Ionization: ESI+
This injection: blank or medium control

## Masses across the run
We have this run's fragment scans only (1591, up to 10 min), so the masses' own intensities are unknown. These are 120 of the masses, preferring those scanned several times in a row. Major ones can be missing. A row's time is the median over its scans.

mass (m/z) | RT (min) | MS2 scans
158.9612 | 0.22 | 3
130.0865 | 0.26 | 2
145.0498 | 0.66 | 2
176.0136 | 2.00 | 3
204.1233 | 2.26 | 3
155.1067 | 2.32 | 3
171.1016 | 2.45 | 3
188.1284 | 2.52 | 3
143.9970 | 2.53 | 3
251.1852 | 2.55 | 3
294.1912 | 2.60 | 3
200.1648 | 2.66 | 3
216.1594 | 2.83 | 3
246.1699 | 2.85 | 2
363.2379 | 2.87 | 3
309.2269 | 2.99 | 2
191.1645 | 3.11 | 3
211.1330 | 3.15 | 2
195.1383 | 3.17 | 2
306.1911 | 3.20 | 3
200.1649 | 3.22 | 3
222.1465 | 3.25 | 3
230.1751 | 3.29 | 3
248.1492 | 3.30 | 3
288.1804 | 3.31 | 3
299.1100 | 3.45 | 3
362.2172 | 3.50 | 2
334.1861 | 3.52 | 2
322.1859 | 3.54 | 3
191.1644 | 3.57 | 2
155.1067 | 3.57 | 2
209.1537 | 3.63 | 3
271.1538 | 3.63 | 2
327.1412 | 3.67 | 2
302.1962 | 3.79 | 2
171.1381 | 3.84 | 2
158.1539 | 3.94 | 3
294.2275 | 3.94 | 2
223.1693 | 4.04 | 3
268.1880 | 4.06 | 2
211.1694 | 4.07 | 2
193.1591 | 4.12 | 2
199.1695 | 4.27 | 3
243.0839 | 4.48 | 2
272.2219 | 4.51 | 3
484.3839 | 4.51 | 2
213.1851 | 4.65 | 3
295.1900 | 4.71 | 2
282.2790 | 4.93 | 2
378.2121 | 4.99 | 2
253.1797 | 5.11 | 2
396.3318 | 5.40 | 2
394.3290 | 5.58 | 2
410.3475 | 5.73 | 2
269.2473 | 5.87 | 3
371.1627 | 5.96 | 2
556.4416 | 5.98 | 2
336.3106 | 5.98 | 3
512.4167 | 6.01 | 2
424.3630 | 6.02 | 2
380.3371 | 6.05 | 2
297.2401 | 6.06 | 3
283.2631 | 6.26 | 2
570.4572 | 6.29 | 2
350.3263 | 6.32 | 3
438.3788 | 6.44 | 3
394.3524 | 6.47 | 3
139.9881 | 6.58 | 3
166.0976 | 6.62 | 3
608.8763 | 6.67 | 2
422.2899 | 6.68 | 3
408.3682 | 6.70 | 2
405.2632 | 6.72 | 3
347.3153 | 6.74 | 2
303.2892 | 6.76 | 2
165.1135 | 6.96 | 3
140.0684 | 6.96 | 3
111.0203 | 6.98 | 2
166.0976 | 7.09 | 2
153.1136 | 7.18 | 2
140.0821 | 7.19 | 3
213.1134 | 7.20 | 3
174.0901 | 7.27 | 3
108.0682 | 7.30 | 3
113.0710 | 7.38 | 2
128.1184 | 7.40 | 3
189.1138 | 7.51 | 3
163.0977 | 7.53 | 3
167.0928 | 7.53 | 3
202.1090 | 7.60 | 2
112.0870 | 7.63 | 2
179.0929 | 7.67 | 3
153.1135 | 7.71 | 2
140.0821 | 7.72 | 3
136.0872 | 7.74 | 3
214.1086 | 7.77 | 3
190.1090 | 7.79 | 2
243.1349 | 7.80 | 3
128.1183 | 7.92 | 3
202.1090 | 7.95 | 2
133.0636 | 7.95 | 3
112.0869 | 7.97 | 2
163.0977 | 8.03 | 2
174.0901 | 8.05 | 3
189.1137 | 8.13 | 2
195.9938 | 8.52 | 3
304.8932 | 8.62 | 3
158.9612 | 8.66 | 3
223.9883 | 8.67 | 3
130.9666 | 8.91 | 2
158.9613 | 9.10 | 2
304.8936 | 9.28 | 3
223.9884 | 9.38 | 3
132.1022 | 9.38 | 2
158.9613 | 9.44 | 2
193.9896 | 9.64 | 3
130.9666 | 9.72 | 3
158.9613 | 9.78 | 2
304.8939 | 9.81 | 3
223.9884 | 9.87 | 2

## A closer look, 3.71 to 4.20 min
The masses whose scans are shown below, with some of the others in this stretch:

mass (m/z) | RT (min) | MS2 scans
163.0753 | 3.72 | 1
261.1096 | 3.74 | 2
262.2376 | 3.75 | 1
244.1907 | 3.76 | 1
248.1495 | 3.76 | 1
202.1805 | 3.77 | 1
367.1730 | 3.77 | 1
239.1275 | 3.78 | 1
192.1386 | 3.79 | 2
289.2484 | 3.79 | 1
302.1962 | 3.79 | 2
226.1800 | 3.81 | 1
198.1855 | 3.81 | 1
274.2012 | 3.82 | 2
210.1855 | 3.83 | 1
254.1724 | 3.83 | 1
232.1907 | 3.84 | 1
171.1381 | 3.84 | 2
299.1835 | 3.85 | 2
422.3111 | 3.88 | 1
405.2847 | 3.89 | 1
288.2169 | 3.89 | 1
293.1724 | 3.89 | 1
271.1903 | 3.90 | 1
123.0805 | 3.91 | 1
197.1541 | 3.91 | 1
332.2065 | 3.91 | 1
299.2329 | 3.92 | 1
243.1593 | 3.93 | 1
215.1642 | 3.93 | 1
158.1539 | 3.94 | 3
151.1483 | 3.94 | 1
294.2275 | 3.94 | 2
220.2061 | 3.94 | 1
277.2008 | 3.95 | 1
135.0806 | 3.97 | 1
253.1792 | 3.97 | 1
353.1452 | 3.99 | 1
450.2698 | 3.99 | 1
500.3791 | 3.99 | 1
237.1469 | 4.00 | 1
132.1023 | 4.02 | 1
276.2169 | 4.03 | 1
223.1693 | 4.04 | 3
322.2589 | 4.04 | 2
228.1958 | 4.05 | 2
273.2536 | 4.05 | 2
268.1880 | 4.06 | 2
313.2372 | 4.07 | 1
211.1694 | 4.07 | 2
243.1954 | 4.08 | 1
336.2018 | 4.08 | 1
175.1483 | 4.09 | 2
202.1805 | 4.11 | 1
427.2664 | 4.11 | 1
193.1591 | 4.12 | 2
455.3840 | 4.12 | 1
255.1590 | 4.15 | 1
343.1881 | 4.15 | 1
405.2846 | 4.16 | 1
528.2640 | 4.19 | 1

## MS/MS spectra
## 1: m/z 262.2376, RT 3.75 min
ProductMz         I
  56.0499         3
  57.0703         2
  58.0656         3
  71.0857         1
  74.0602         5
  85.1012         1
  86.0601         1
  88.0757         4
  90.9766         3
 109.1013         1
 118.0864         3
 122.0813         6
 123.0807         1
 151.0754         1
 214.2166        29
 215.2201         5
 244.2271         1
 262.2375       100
Tentatively N,N-bis(2-hydroxyethyl)decan-1-amine oxide, CCCCCCCCCC[N+]([O-])(CCO)CCO or a related isomer (C14H31NO3, [M+H]+). Confidence 0.61.
Peaks:
- 56.0499: C3H6N+
- 57.0703: C4H9+
- 58.0656: C3H8N+
- 71.0857: C5H11+
- 74.0602: C3H8NO+
- 86.0601: C4H8NO+
- 88.0757: C4H10NO+
- 118.0864: C5H12NO2+
- 122.0813: C4H12NO3+
- 214.2166: C13H28NO+ loss of CH4O2
- 244.2271: C14H30NO2+ loss of H2O
- 262.2375: precursor

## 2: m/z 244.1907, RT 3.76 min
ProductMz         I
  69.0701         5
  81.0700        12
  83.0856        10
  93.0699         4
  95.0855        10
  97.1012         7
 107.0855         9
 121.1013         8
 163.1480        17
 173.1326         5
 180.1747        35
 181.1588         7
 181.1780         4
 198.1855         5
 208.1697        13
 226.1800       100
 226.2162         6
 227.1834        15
Ion C13H26NO3+, likely [M+H]+ of C13H25NO3; structure open. Confidence 0.98. Class: Fatty Acyls.
Structure candidates for C13H25NO3 [M+H]+, most likely first:
- 13-amino-13-oxotridecanoic acid, NC(=O)CCCCCCCCCCCC(=O)O (in silico) (0.21)
- something else (0.79)
Peaks:
- 69.0701: C5H9+
- 81.0700: C6H9+
- 83.0856: C6H11+
- 93.0699: C7H9+
- 95.0855: C7H11+
- 97.1012: C7H13+
- 107.0855: C8H11+
- 121.1013: C9H13+
- 163.1480: C12H19+
- 173.1326: C13H17+
- 180.1747: C12H22N+ loss of CH2O2 + H2O
- 181.1588: C12H21O+ loss of CH5NO2
- 198.1855: C12H24NO+ loss of CH2O2
- 208.1697: C13H22NO+ loss of 2 H2O
- 226.1800: C13H24NO2+ loss of H2O

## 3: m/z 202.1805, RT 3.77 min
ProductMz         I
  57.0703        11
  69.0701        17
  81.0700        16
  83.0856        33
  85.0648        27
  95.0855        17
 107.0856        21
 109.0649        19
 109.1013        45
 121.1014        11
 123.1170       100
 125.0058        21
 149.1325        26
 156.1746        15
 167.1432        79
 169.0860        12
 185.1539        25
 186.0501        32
Ion C11H24NO2+, likely [M+NH4]+ of C11H20O2; structure open. Confidence 0.93.
Structure candidates for C11H20O2 [M+NH4]+, most likely first:
- gamma-Undecalactone, CCCCCCCC1CCC(=O)O1 (0.14)
- 9-Methyldecano-4-lactone, CC(C)CCCCC1CCC(=O)O1 (0.05)
- 1-(2-hydroxy-2,6,6-trimethylcyclohexyl)ethanone, CC(=O)C1C(C)(C)CCCC1(C)O (0.04)
- something else (0.77)
Peaks:
- 57.0703: C4H9+
- 69.0701: C5H9+
- 81.0700: C6H9+
- 83.0856: C6H11+
- 85.0648: C5H9O+
- 95.0855: C7H11+
- 107.0856: C8H11+
- 109.0649: C7H9O+
- 109.1013: C8H13+
- 121.1014: C9H13+
- 123.1170: C9H15+
- 149.1325: C11H17+ loss of 2 H2O + NH3
- 156.1746: C10H22N+ loss of CH2O2
- 167.1432: C11H19O+ loss of H2O + NH3
- 185.1539: C11H21O2+ loss of NH3

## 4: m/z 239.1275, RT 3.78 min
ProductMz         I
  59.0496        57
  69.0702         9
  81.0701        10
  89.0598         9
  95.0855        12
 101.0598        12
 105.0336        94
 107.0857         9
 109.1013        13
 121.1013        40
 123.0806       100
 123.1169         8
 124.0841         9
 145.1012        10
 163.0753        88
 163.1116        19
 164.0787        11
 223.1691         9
Ion C13H19O4+, likely [M+H]+ of C13H18O4; structure open. Confidence 0.92. Class: Benzene and substituted derivatives.
Peaks:
- 59.0496: C3H7O+
- 69.0702: C5H9+
- 81.0701: C6H9+
- 89.0598: C4H9O2+
- 95.0855: C7H11+
- 101.0598: C5H9O2+
- 105.0336: C7H5O+
- 107.0857: C8H11+
- 109.1013: C8H13+
- 121.1013: C9H13+
- 123.0806: C8H11O+
- 123.1169: C9H15+
- 145.1012: C11H13+ loss of C2H6O4
- 163.0753: C10H11O2+ loss of C3H8O2
- 163.1116: C11H15O+ loss of C2H4O3

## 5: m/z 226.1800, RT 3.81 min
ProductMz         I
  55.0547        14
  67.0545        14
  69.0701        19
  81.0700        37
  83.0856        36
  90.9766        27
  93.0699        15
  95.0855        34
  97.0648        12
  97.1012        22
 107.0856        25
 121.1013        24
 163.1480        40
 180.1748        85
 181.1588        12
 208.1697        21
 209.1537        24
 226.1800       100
Comes out with scan 2, and together they fit one molecule, C13H25NO3, as [M+H]+ there and [M+H-H2O]+ here. That would make the ion C13H24NO2+.
Peaks:
- 55.0547: C4H7+
- 67.0545: C5H7+
- 69.0701: C5H9+
- 81.0700: C6H9+
- 83.0856: C6H11+
- 93.0699: C7H9+
- 95.0855: C7H11+
- 97.0648: C6H9O+
- 97.1012: C7H13+
- 107.0856: C8H11+
- 121.1013: C9H13+
- 163.1480: C12H19+ loss of CH5NO2
- 180.1748: C12H22N+ loss of CH2O2
- 181.1588: C12H21O+ loss of CH3NO
- 226.1800: precursor

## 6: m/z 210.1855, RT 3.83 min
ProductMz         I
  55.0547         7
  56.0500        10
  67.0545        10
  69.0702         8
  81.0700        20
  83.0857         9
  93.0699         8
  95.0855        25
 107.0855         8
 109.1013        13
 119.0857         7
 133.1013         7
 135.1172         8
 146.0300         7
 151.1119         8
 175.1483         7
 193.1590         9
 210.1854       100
Composition C13H24NO+; not identified further. Confidence 0.99.
Peaks:
- 55.0547: C4H7+
- 56.0500: C3H6N+
- 67.0545: C5H7+
- 69.0702: C5H9+
- 81.0700: C6H9+
- 83.0857: C6H11+
- 93.0699: C7H9+
- 95.0855: C7H11+
- 107.0855: C8H11+
- 109.1013: C8H13+
- 133.1013: C10H13+
- 135.1172: C10H15+ loss of C3H9NO
- 151.1119: C10H15O+ loss of C3H9N
- 175.1483: C13H19+ loss of H2O + NH3
- 193.1590: C13H21O+ loss of NH3
- 210.1854: precursor

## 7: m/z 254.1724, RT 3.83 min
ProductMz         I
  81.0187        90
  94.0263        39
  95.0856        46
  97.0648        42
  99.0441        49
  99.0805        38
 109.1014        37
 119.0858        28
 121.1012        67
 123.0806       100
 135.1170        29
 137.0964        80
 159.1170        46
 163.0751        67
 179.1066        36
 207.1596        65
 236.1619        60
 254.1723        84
Ion C12H25NNaO3+, likely [M+Na]+ of C12H25NO3; structure open. Another ion of the same compound would help confirm this. Confidence 0.75.
Peaks:
- 94.0263: C3H5NNaO+
- 95.0856: C7H11+
- 97.0648: C6H9O+
- 99.0441: C5H7O2+
- 99.0805: C6H11O+
- 109.1014: C8H13+
- 119.0858: C9H11+
- 121.1012: C9H13+
- 123.0806: C8H11O+
- 135.1170: C10H15+
- 137.0964: C9H13O+
- 159.1170: C12H15+
- 236.1619: C12H23NNaO2+ loss of H2O
- 254.1723: precursor

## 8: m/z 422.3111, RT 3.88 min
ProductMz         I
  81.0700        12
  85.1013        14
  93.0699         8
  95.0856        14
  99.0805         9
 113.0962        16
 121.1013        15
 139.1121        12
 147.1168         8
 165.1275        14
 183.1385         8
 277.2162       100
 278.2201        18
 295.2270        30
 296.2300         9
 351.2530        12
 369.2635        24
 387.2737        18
Ion C21H44NO7+, likely [M+NH4]+ of C21H40O7; structure open. Confidence 0.97. Class: Fatty Acyls.
Peaks:
- 81.0700: C6H9+
- 85.1013: C6H13+
- 93.0699: C7H9+
- 95.0856: C7H11+
- 99.0805: C6H11O+
- 113.0962: C7H13O+
- 121.1013: C9H13+
- 139.1121: C9H15O+
- 147.1168: C11H15+
- 165.1275: C11H17O+
- 183.1385: C11H19O2+
- 277.2162: C18H29O2+
- 295.2270: C18H31O3+
- 351.2530: C21H35O4+
- 369.2635: C21H37O5+ loss of 2 H2O + NH3
- 387.2737: C21H39O6+ loss of H2O + NH3

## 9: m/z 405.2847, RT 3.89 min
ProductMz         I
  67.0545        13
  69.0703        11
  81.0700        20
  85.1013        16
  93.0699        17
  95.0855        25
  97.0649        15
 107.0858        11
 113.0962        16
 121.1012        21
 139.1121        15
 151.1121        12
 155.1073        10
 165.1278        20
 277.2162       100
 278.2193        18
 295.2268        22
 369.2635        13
Appears at about the same time as scan 8, and together they fit one molecule, C21H40O7, as [M+NH4]+ there and [M+H]+ here. A weak lead: MG 18:1;O3, C21H40O7, [M+H]+. Confidence 0.52.
Peaks:
- 67.0545: C5H7+
- 69.0703: C5H9+
- 81.0700: C6H9+
- 85.1013: C6H13+
- 93.0699: C7H9+
- 95.0855: C7H11+
- 97.0649: C6H9O+
- 107.0858: C8H11+
- 113.0962: C7H13O+
- 121.1012: C9H13+
- 139.1121: C9H15O+
- 151.1121: C10H15O+
- 155.1073: C9H15O2+
- 165.1278: C11H17O+
- 277.2162: C18H29O2+
- 295.2268: C18H31O3+
- 369.2635: C21H37O5+ loss of 2 H2O

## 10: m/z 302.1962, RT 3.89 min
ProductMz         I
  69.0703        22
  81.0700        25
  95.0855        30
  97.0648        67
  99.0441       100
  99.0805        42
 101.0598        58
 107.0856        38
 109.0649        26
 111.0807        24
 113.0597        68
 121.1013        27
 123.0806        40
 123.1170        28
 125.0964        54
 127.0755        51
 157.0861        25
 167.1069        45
Composition C15H28NO5+; not identified further. Confidence 0.97.
Peaks:
- 69.0703: C5H9+
- 81.0700: C6H9+
- 95.0855: C7H11+
- 97.0648: C6H9O+
- 99.0441: C5H7O2+
- 99.0805: C6H11O+
- 101.0598: C5H9O2+
- 107.0856: C8H11+
- 109.0649: C7H9O+
- 111.0807: C7H11O+
- 113.0597: C6H9O2+
- 121.1013: C9H13+
- 123.0806: C8H11O+
- 123.1170: C9H15+
- 125.0964: C8H13O+
- 127.0755: C7H11O2+
- 157.0861: C8H13O3+
- 167.1069: C10H15O2+

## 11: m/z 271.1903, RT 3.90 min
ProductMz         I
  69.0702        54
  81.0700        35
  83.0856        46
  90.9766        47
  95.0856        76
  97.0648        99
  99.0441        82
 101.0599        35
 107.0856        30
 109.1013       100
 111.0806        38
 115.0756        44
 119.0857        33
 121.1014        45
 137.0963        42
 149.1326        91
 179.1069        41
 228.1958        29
Ion C15H27O4+, likely [M+H]+ of C15H26O4; structure open. Confidence 0.84.
Peaks:
- 69.0702: C5H9+
- 81.0700: C6H9+
- 83.0856: C6H11+
- 95.0856: C7H11+
- 97.0648: C6H9O+
- 99.0441: C5H7O2+
- 101.0599: C5H9O2+
- 107.0856: C8H11+
- 109.1013: C8H13+
- 111.0806: C7H11O+
- 115.0756: C6H11O2+
- 119.0857: C9H11+
- 121.1014: C9H13+
- 137.0963: C9H13O+
- 149.1326: C11H17+

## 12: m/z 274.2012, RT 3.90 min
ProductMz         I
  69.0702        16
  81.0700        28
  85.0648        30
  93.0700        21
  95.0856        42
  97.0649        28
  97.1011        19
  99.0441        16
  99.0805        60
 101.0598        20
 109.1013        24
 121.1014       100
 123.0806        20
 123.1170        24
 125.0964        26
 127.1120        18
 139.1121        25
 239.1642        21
Ion C14H28NO4+, likely [M+NH4]+ of C14H24O4; structure open. Confidence 0.84.
Peaks:
- 69.0702: C5H9+
- 81.0700: C6H9+
- 85.0648: C5H9O+
- 93.0700: C7H9+
- 95.0856: C7H11+
- 97.0649: C6H9O+
- 97.1011: C7H13+
- 99.0441: C5H7O2+
- 99.0805: C6H11O+
- 101.0598: C5H9O2+
- 109.1013: C8H13+
- 121.1014: C9H13+
- 123.0806: C8H11O+
- 123.1170: C9H15+
- 125.0964: C8H13O+
- 127.1120: C8H15O+
- 139.1121: C9H15O+
- 239.1642: C14H23O3+ loss of H2O + NH3

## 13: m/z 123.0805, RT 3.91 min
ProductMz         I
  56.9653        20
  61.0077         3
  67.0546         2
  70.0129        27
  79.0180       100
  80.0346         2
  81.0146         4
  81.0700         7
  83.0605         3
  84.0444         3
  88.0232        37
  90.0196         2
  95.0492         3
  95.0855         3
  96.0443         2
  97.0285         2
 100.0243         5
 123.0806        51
Ion C8H11O+, likely [M+H]+ of C8H10O; structure open. Confidence 0.99.
Peaks:
- 79.0180: C5H3O+ loss of C3H8
- 81.0700: C6H9+ loss of C2H2O
- 123.0806: precursor

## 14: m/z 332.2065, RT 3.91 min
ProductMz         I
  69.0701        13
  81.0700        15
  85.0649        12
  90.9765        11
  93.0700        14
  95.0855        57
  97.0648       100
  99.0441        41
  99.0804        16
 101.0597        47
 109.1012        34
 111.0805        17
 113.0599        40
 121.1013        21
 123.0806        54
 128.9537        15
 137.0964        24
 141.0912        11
Ion C16H30NO6+, likely [M+NH4]+ of C16H26O6; structure open. Confidence 0.90.
Peaks:
- 69.0701: C5H9+
- 81.0700: C6H9+
- 85.0649: C5H9O+
- 93.0700: C7H9+
- 95.0855: C7H11+
- 97.0648: C6H9O+
- 99.0441: C5H7O2+
- 99.0804: C6H11O+
- 101.0597: C5H9O2+
- 109.1012: C8H13+
- 111.0805: C7H11O+
- 113.0599: C6H9O2+
- 121.1013: C9H13+
- 123.0806: C8H11O+
- 137.0964: C9H13O+
- 141.0912: C8H13O2+

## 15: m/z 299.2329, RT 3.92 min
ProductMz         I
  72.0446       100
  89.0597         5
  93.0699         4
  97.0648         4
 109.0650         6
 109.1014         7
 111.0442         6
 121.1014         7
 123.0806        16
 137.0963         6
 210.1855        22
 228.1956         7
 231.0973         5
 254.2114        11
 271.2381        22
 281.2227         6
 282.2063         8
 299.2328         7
Tentative composition C16H31N2O3+. Confidence 0.77.
Peaks:
- 72.0446: C3H6NO+
- 97.0648: C6H9O+
- 109.0650: C7H9O+
- 109.1014: C8H13+
- 111.0442: C6H7O2+
- 121.1014: C9H13+
- 123.0806: C8H11O+
- 137.0963: C9H13O+
- 210.1855: C13H24NO+ loss of C3H7NO2
- 228.1956: C13H26NO2+ loss of C3H5NO
- 254.2114: C15H28NO2+ loss of CH3NO
- 271.2381: C15H31N2O2+ loss of CO
- 281.2227: C16H29N2O2+ loss of H2O
- 282.2063: C16H28NO3+ loss of NH3
- 299.2328: precursor

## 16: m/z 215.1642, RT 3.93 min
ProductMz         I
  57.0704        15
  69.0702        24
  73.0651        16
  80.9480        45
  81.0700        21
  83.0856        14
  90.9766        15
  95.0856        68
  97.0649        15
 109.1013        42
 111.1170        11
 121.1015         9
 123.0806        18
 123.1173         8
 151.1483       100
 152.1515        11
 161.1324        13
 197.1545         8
Ion C12H23O3+, likely [M+H]+ of C12H22O3; structure open. Confidence 0.97.
Peaks:
- 57.0704: C4H9+
- 69.0702: C5H9+
- 73.0651: C4H9O+
- 81.0700: C6H9+
- 83.0856: C6H11+
- 95.0856: C7H11+
- 97.0649: C6H9O+
- 109.1013: C8H13+
- 111.1170: C8H15+
- 121.1015: C9H13+
- 123.1173: C9H15+ loss of C3H8O3
- 151.1483: C11H19+ loss of CH2O2 + H2O
- 161.1324: C12H17+ loss of 3 H2O
- 197.1545: C12H21O2+ loss of H2O

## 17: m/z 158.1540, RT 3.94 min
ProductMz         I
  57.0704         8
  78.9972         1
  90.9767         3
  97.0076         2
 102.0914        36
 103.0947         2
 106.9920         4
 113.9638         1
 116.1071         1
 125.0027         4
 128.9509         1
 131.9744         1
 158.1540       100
Composition C9H20NO+; not identified further. Confidence 1.00.
Peaks:
- 57.0704: C4H9+
- 102.0914: C5H12NO+ loss of C4H8
- 158.1540: precursor

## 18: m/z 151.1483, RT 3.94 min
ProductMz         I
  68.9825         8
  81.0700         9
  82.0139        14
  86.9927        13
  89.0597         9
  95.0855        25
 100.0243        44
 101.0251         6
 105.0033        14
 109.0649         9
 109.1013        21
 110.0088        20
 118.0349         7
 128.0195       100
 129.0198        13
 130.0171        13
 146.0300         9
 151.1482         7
Tentative composition C11H19+. Some main peaks are unassigned, so the spectrum may be mixed.

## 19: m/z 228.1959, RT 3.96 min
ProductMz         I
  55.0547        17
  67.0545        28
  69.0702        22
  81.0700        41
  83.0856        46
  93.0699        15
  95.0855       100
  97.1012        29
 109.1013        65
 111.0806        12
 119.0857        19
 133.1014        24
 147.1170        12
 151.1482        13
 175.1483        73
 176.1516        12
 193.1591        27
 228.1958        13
Composition C13H26NO2+; not identified further. Confidence 1.00. Class: Fatty Acyls.
Peaks:
- 55.0547: C4H7+
- 67.0545: C5H7+
- 69.0702: C5H9+
- 81.0700: C6H9+
- 83.0856: C6H11+
- 93.0699: C7H9+
- 95.0855: C7H11+
- 97.1012: C7H13+
- 109.1013: C8H13+
- 111.0806: C7H11O+
- 119.0857: C9H11+
- 133.1014: C10H13+
- 147.1170: C11H15+
- 151.1482: C11H19+ loss of C2H7NO2
- 175.1483: C13H19+ loss of 2 H2O + NH3
- 193.1591: C13H21O+ loss of H2O + NH3
- 228.1958: precursor

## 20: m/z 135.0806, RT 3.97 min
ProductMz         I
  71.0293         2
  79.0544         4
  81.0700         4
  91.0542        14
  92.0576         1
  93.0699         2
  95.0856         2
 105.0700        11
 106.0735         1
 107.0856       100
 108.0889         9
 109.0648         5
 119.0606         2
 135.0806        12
Composition C9H11O+; not identified further. Confidence 1.00. Class: Benzene and substituted derivatives.
Peaks:
- 81.0700: C6H9+ loss of C3H2O
- 91.0542: C7H7+ loss of C2H4O
- 105.0700: C8H9+ loss of CH2O
- 107.0856: C8H11+ loss of CO
- 109.0648: C7H9O+ loss of C2H2
- 135.0806: precursor

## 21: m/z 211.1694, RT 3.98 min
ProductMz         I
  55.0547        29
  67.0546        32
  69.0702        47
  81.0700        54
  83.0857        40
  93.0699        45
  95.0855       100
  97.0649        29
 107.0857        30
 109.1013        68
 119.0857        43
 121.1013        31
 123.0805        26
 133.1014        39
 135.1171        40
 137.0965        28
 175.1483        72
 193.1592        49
Composition C13H23O2+; not identified further. Confidence 1.00.
Peaks:
- 55.0547: C4H7+
- 67.0546: C5H7+
- 69.0702: C5H9+
- 81.0700: C6H9+
- 83.0857: C6H11+
- 93.0699: C7H9+
- 95.0855: C7H11+
- 97.0649: C6H9O+
- 107.0857: C8H11+
- 109.1013: C8H13+
- 121.1013: C9H13+ loss of C4H10O2
- 123.0805: C8H11O+ loss of C5H12O
- 133.1014: C10H13+
- 135.1171: C10H15+ loss of C3H8O2
- 137.0965: C9H13O+ loss of C4H10O
- 175.1483: C13H19+ loss of 2 H2O
- 193.1592: C13H21O+ loss of H2O

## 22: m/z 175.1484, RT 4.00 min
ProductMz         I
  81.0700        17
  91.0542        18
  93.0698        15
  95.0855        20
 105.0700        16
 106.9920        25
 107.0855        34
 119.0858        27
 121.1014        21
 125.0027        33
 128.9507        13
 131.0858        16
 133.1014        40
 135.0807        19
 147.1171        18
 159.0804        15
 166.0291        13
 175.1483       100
Composition C13H19+; not identified further. May be an in-source fragment. Confidence 1.00.
Peaks:
- 81.0700: C6H9+ loss of C7H10
- 91.0542: C7H7+ loss of C6H12
- 93.0698: C7H9+ loss of C6H10
- 95.0855: C7H11+ loss of C6H8
- 105.0700: C8H9+ loss of C5H10
- 107.0855: C8H11+ loss of C5H8
- 119.0858: C9H11+ loss of C4H8
- 121.1014: C9H13+ loss of C4H6
- 131.0858: C10H11+ loss of C3H8
- 133.1014: C10H13+ loss of C3H6
- 147.1171: C11H15+ loss of C2H4
- 175.1483: precursor

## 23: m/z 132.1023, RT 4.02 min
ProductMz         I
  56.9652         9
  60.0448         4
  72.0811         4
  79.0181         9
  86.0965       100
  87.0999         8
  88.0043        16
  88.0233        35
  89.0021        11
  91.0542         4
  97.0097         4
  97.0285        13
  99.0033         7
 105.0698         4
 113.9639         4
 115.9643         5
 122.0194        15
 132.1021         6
Ion C6H14NO2+, likely [M+H]+ of C6H13NO2; structure open. Confidence 0.96. Class: Carboxylic acids and derivatives.
Structure candidates for C6H13NO2 [M+H]+, most likely first:
- Leucine, CC(C)CC(N)C(=O)O (0.49)
- Isoleucine, CCC(C)C(N)C(=O)O (0.08)
- Norleucine, CCCCC(N)C(=O)O (0.03)
- something else (0.40)
Peaks:
- 86.0965: C5H12N+ loss of CH2O2
- 132.1021: precursor

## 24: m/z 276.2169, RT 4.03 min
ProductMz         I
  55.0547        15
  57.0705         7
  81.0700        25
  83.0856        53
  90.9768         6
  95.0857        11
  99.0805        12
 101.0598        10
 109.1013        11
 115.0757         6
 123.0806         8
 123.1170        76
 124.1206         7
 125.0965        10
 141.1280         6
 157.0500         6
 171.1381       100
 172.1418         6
Ion C14H30NO4+, likely [M+NH4]+ of C14H26O4; structure open. Confidence 0.92.
Peaks:
- 55.0547: C4H7+
- 57.0705: C4H9+
- 81.0700: C6H9+
- 83.0856: C6H11+
- 95.0857: C7H11+
- 99.0805: C6H11O+
- 101.0598: C5H9O2+
- 109.1013: C8H13+
- 115.0757: C6H11O2+
- 123.0806: C8H11O+
- 123.1170: C9H15+
- 125.0965: C8H13O+
- 141.1280: C9H17O+
- 171.1381: C10H19O2+

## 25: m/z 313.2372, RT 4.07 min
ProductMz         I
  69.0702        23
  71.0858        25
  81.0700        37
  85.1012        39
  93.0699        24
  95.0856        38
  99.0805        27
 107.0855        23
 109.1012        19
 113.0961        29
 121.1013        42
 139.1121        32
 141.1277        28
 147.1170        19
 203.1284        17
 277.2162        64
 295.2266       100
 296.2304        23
Composition C18H33O4+; not identified further. Confidence 1.00.
Peaks:
- 69.0702: C5H9+
- 71.0858: C5H11+
- 81.0700: C6H9+
- 85.1012: C6H13+
- 93.0699: C7H9+
- 95.0856: C7H11+
- 99.0805: C6H11O+
- 107.0855: C8H11+
- 109.1012: C8H13+
- 113.0961: C7H13O+
- 121.1013: C9H13+
- 139.1121: C9H15O+
- 141.1277: C9H17O+
- 147.1170: C11H15+
- 203.1284: C10H19O4+
- 277.2162: C18H29O2+ loss of 2 H2O
- 295.2266: C18H31O3+ loss of H2O

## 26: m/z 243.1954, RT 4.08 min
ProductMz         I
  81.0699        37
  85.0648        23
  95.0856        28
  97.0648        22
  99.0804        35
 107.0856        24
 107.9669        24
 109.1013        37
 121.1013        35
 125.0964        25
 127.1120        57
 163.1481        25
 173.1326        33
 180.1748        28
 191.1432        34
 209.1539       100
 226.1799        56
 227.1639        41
Ion C14H27O3+, likely [M+H]+ of C14H26O3; structure open. Confidence 0.87.
Peaks:
- 81.0699: C6H9+
- 85.0648: C5H9O+
- 95.0856: C7H11+
- 97.0648: C6H9O+
- 99.0804: C6H11O+
- 107.0856: C8H11+
- 109.1013: C8H13+
- 121.1013: C9H13+
- 125.0964: C8H13O+
- 127.1120: C8H15O+
- 163.1481: C12H19+
- 173.1326: C13H17+
- 191.1432: C13H19O+
- 209.1539: C13H21O2+
- 227.1639: C13H23O3+ loss of CH4

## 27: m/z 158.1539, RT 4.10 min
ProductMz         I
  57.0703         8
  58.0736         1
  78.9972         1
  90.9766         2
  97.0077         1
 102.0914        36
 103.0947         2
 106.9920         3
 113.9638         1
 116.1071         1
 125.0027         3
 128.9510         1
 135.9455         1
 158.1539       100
Composition C9H20NO+; not identified further. Confidence 1.00.
Peaks:
- 57.0703: C4H9+
- 102.0914: C5H12NO+ loss of C4H8
- 158.1539: precursor

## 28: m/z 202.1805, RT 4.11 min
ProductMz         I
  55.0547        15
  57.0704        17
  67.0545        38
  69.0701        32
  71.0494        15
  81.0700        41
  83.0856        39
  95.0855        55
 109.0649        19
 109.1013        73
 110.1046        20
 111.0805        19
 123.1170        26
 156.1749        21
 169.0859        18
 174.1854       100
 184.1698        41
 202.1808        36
Composition C11H24NO2+; not identified further. Confidence 1.00.
Peaks:
- 55.0547: C4H7+
- 57.0704: C4H9+
- 67.0545: C5H7+
- 69.0701: C5H9+
- 71.0494: C4H7O+
- 81.0700: C6H9+
- 83.0856: C6H11+
- 95.0855: C7H11+
- 109.0649: C7H9O+
- 109.1013: C8H13+
- 111.0805: C7H11O+
- 123.1170: C9H15+
- 156.1749: C10H22N+ loss of CH2O2
- 174.1854: C10H24NO+ loss of CO
- 184.1698: C11H22NO+ loss of H2O
- 202.1808: precursor

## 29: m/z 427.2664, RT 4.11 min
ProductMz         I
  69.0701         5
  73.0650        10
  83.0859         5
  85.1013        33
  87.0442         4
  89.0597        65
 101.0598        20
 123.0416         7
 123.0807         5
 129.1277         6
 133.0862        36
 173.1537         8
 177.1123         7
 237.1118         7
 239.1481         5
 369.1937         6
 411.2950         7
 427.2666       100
Ion C21H40NaO7+, likely [M+Na]+ of C21H40O7; structure open. Confidence 0.91. Class: Fatty Acyls. Another ion of the same compound would help confirm this.
Peaks:
- 69.0701: C5H9+
- 73.0650: C4H9O+
- 83.0859: C6H11+
- 85.1013: C6H13+
- 87.0442: C4H7O2+
- 89.0597: C4H9O2+
- 101.0598: C5H9O2+
- 123.0416: C5H8NaO2+
- 123.0807: C8H11O+
- 129.1277: C8H17O+
- 133.0862: C6H13O3+
- 173.1537: C10H21O2+
- 177.1123: C8H17O4+
- 239.1481: C10H23O6+
- 427.2666: precursor

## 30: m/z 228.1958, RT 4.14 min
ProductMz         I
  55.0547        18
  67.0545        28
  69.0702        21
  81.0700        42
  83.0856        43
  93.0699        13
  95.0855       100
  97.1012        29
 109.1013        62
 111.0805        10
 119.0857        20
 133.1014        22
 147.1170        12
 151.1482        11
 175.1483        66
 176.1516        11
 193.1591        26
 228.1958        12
Composition C13H26NO2+; not identified further. Confidence 1.00. Class: Fatty Acyls.
Peaks:
- 55.0547: C4H7+
- 67.0545: C5H7+
- 69.0702: C5H9+
- 81.0700: C6H9+
- 83.0856: C6H11+
- 93.0699: C7H9+
- 95.0855: C7H11+
- 97.1012: C7H13+
- 109.1013: C8H13+
- 111.0805: C7H11O+
- 119.0857: C9H11+
- 133.1014: C10H13+
- 147.1170: C11H15+
- 151.1482: C11H19+ loss of C2H7NO2
- 175.1483: C13H19+ loss of 2 H2O + NH3
- 193.1591: C13H21O+ loss of H2O + NH3
- 228.1958: precursor

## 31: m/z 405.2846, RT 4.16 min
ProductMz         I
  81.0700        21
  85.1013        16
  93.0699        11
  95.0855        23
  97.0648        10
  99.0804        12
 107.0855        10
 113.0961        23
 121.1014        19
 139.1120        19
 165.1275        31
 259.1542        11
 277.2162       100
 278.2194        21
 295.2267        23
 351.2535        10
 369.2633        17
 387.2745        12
Comes out with scan 29, and the two masses fit one molecule, C21H40O7, as [M+Na]+ there and [M+H]+ here. A weak lead: MG 18:1;O3, C21H40O7, [M+H]+. Confidence 0.52.
Peaks:
- 81.0700: C6H9+
- 85.1013: C6H13+
- 93.0699: C7H9+
- 95.0855: C7H11+
- 97.0648: C6H9O+
- 99.0804: C6H11O+
- 107.0855: C8H11+
- 113.0961: C7H13O+
- 121.1014: C9H13+
- 139.1120: C9H15O+
- 165.1275: C11H17O+
- 259.1542: C13H23O5+
- 277.2162: C18H29O2+
- 295.2267: C18H31O3+
- 351.2535: C21H35O4+ loss of 3 H2O
- 369.2633: C21H37O5+ loss of 2 H2O
- 387.2745: C21H39O6+ loss of H2O

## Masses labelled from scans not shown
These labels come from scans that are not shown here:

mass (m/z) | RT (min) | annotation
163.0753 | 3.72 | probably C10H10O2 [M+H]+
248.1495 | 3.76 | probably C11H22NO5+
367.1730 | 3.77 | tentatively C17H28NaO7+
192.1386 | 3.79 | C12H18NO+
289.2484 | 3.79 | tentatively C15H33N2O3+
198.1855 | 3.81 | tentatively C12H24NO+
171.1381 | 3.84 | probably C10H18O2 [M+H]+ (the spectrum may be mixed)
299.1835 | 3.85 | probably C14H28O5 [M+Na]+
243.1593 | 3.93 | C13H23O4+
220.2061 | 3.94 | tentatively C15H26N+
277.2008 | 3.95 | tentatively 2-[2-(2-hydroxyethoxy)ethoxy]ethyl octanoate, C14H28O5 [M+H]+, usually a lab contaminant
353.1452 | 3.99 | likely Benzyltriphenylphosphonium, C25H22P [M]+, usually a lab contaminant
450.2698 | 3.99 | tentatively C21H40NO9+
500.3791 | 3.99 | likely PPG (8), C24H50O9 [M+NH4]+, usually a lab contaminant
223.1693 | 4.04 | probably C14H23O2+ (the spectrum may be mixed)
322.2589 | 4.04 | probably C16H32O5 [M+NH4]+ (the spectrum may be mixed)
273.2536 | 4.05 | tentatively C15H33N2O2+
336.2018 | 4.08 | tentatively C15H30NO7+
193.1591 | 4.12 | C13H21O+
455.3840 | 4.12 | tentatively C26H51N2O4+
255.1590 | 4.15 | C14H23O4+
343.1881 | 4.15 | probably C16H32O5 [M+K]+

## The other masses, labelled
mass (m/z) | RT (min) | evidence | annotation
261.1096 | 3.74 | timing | probably [M+Na]+ of the molecule that gives 239.1275 (C13H18O4)
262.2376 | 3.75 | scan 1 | tentatively N,N-bis(2-hydroxyethyl)decan-1-amine oxide or an isomer, C14H31NO3 [M+H]+, usually a lab contaminant
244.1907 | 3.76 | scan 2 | probably C13H25NO3 [M+H]+
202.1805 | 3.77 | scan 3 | probably C11H20O2 [M+NH4]+
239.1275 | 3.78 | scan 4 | probably C13H18O4 [M+H]+
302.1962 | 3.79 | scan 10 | C15H28NO5+
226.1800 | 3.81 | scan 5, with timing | probably [M+H-H2O]+ of the molecule that gives 244.1907 (C13H25NO3)
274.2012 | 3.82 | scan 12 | probably C14H24O4 [M+NH4]+
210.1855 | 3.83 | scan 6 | C13H24NO+
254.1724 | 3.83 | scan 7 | probably C12H25NO3 [M+Na]+
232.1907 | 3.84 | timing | probably [M+H]+ of the molecule that gives 254.1724 (C12H25NO3)
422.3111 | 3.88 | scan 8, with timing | probably [M+NH4]+ of the molecule that gives 405.2847 (tentatively MG 18:1;O3)
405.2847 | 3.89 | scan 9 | tentatively MG 18:1;O3, C21H40O7 [M+H]+
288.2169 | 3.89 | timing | probably [M+NH4]+ of the molecule that gives 271.1903 (C15H26O4)
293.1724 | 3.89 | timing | probably [M+Na]+ of the molecule that gives 271.1903 (C15H26O4)
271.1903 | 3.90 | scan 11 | probably C15H26O4 [M+H]+
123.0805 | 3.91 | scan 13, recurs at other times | probably C8H10O [M+H]+ (perhaps background, or a peak's tail)
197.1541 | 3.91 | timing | probably [M+H-H2O]+ of the molecule that gives 215.1642 (C12H22O3)
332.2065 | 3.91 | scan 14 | probably C16H26O6 [M+NH4]+
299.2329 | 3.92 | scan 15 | tentatively C16H31N2O3+
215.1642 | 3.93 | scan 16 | probably C12H22O3 [M+H]+
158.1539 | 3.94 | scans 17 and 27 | C9H20NO+
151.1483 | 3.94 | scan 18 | tentatively C11H19+ (the spectrum may be mixed)
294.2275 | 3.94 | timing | probably [M+NH4]+ of the molecule that gives 277.2008 (tentatively 2-[2-(2-hydroxyethoxy)ethoxy]ethyl octanoate), usually a lab contaminant
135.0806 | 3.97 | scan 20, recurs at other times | C9H11O+ (perhaps background, or a peak's tail)
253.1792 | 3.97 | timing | probably [M+H-H2O]+ of the molecule that gives 271.1903 (C15H26O4)
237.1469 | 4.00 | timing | probably [M+Na]+ of the molecule that gives 215.1642 (C12H22O3)
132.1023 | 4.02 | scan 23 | probably C6H13NO2 [M+H]+
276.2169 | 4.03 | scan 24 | probably C14H26O4 [M+NH4]+
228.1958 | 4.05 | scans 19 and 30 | C13H26NO2+
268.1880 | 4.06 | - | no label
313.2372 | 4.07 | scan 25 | C18H33O4+
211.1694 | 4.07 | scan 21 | C13H23O2+
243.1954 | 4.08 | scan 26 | probably C14H26O3 [M+H]+
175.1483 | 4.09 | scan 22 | C13H19+
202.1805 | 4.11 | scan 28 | C11H24NO2+
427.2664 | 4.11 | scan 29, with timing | probably [M+Na]+ of the molecule that gives 405.2846 (tentatively MG 18:1;O3)
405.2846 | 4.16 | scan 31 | tentatively MG 18:1;O3, C21H40O7 [M+H]+
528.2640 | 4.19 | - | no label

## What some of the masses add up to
- At 3.76 min, 2 masses probably come from one molecule, C13H25NO3: 244.1907 [M+H]+ and 226.1800 [M+H-H2O]+.
- At 3.78 min, 2 masses probably come from one molecule, C13H18O4: 239.1275 [M+H]+ and 261.1096 [M+Na]+.
- At 3.83 min, 2 masses probably come from one molecule, C12H25NO3: 254.1724 [M+Na]+ and 232.1907 [M+H]+.
- At 3.89 min, 2 masses probably come from one molecule, tentatively MG 18:1;O3 (C21H40O7): 405.2847 [M+H]+ and 422.3111 [M+NH4]+.
- At 3.90 min, 4 masses probably come from one molecule, C15H26O4: 271.1903 [M+H]+, 293.1724 [M+Na]+, 288.2169 [M+NH4]+ and 253.1792 [M+H-H2O]+.
- At 3.93 min, 3 masses probably come from one molecule, C12H22O3: 215.1642 [M+H]+, 237.1469 [M+Na]+ and 197.1541 [M+H-H2O]+.
- At 3.95 min, 2 masses probably come from one molecule, tentatively 2-[2-(2-hydroxyethoxy)ethoxy]ethyl octanoate (C14H28O5), usually a lab contaminant: 277.2008 [M+H]+ and 294.2275 [M+NH4]+.
- At 4.16 min, 2 masses probably come from one molecule, tentatively MG 18:1;O3 (C21H40O7): 405.2846 [M+H]+ and 427.2664 [M+Na]+.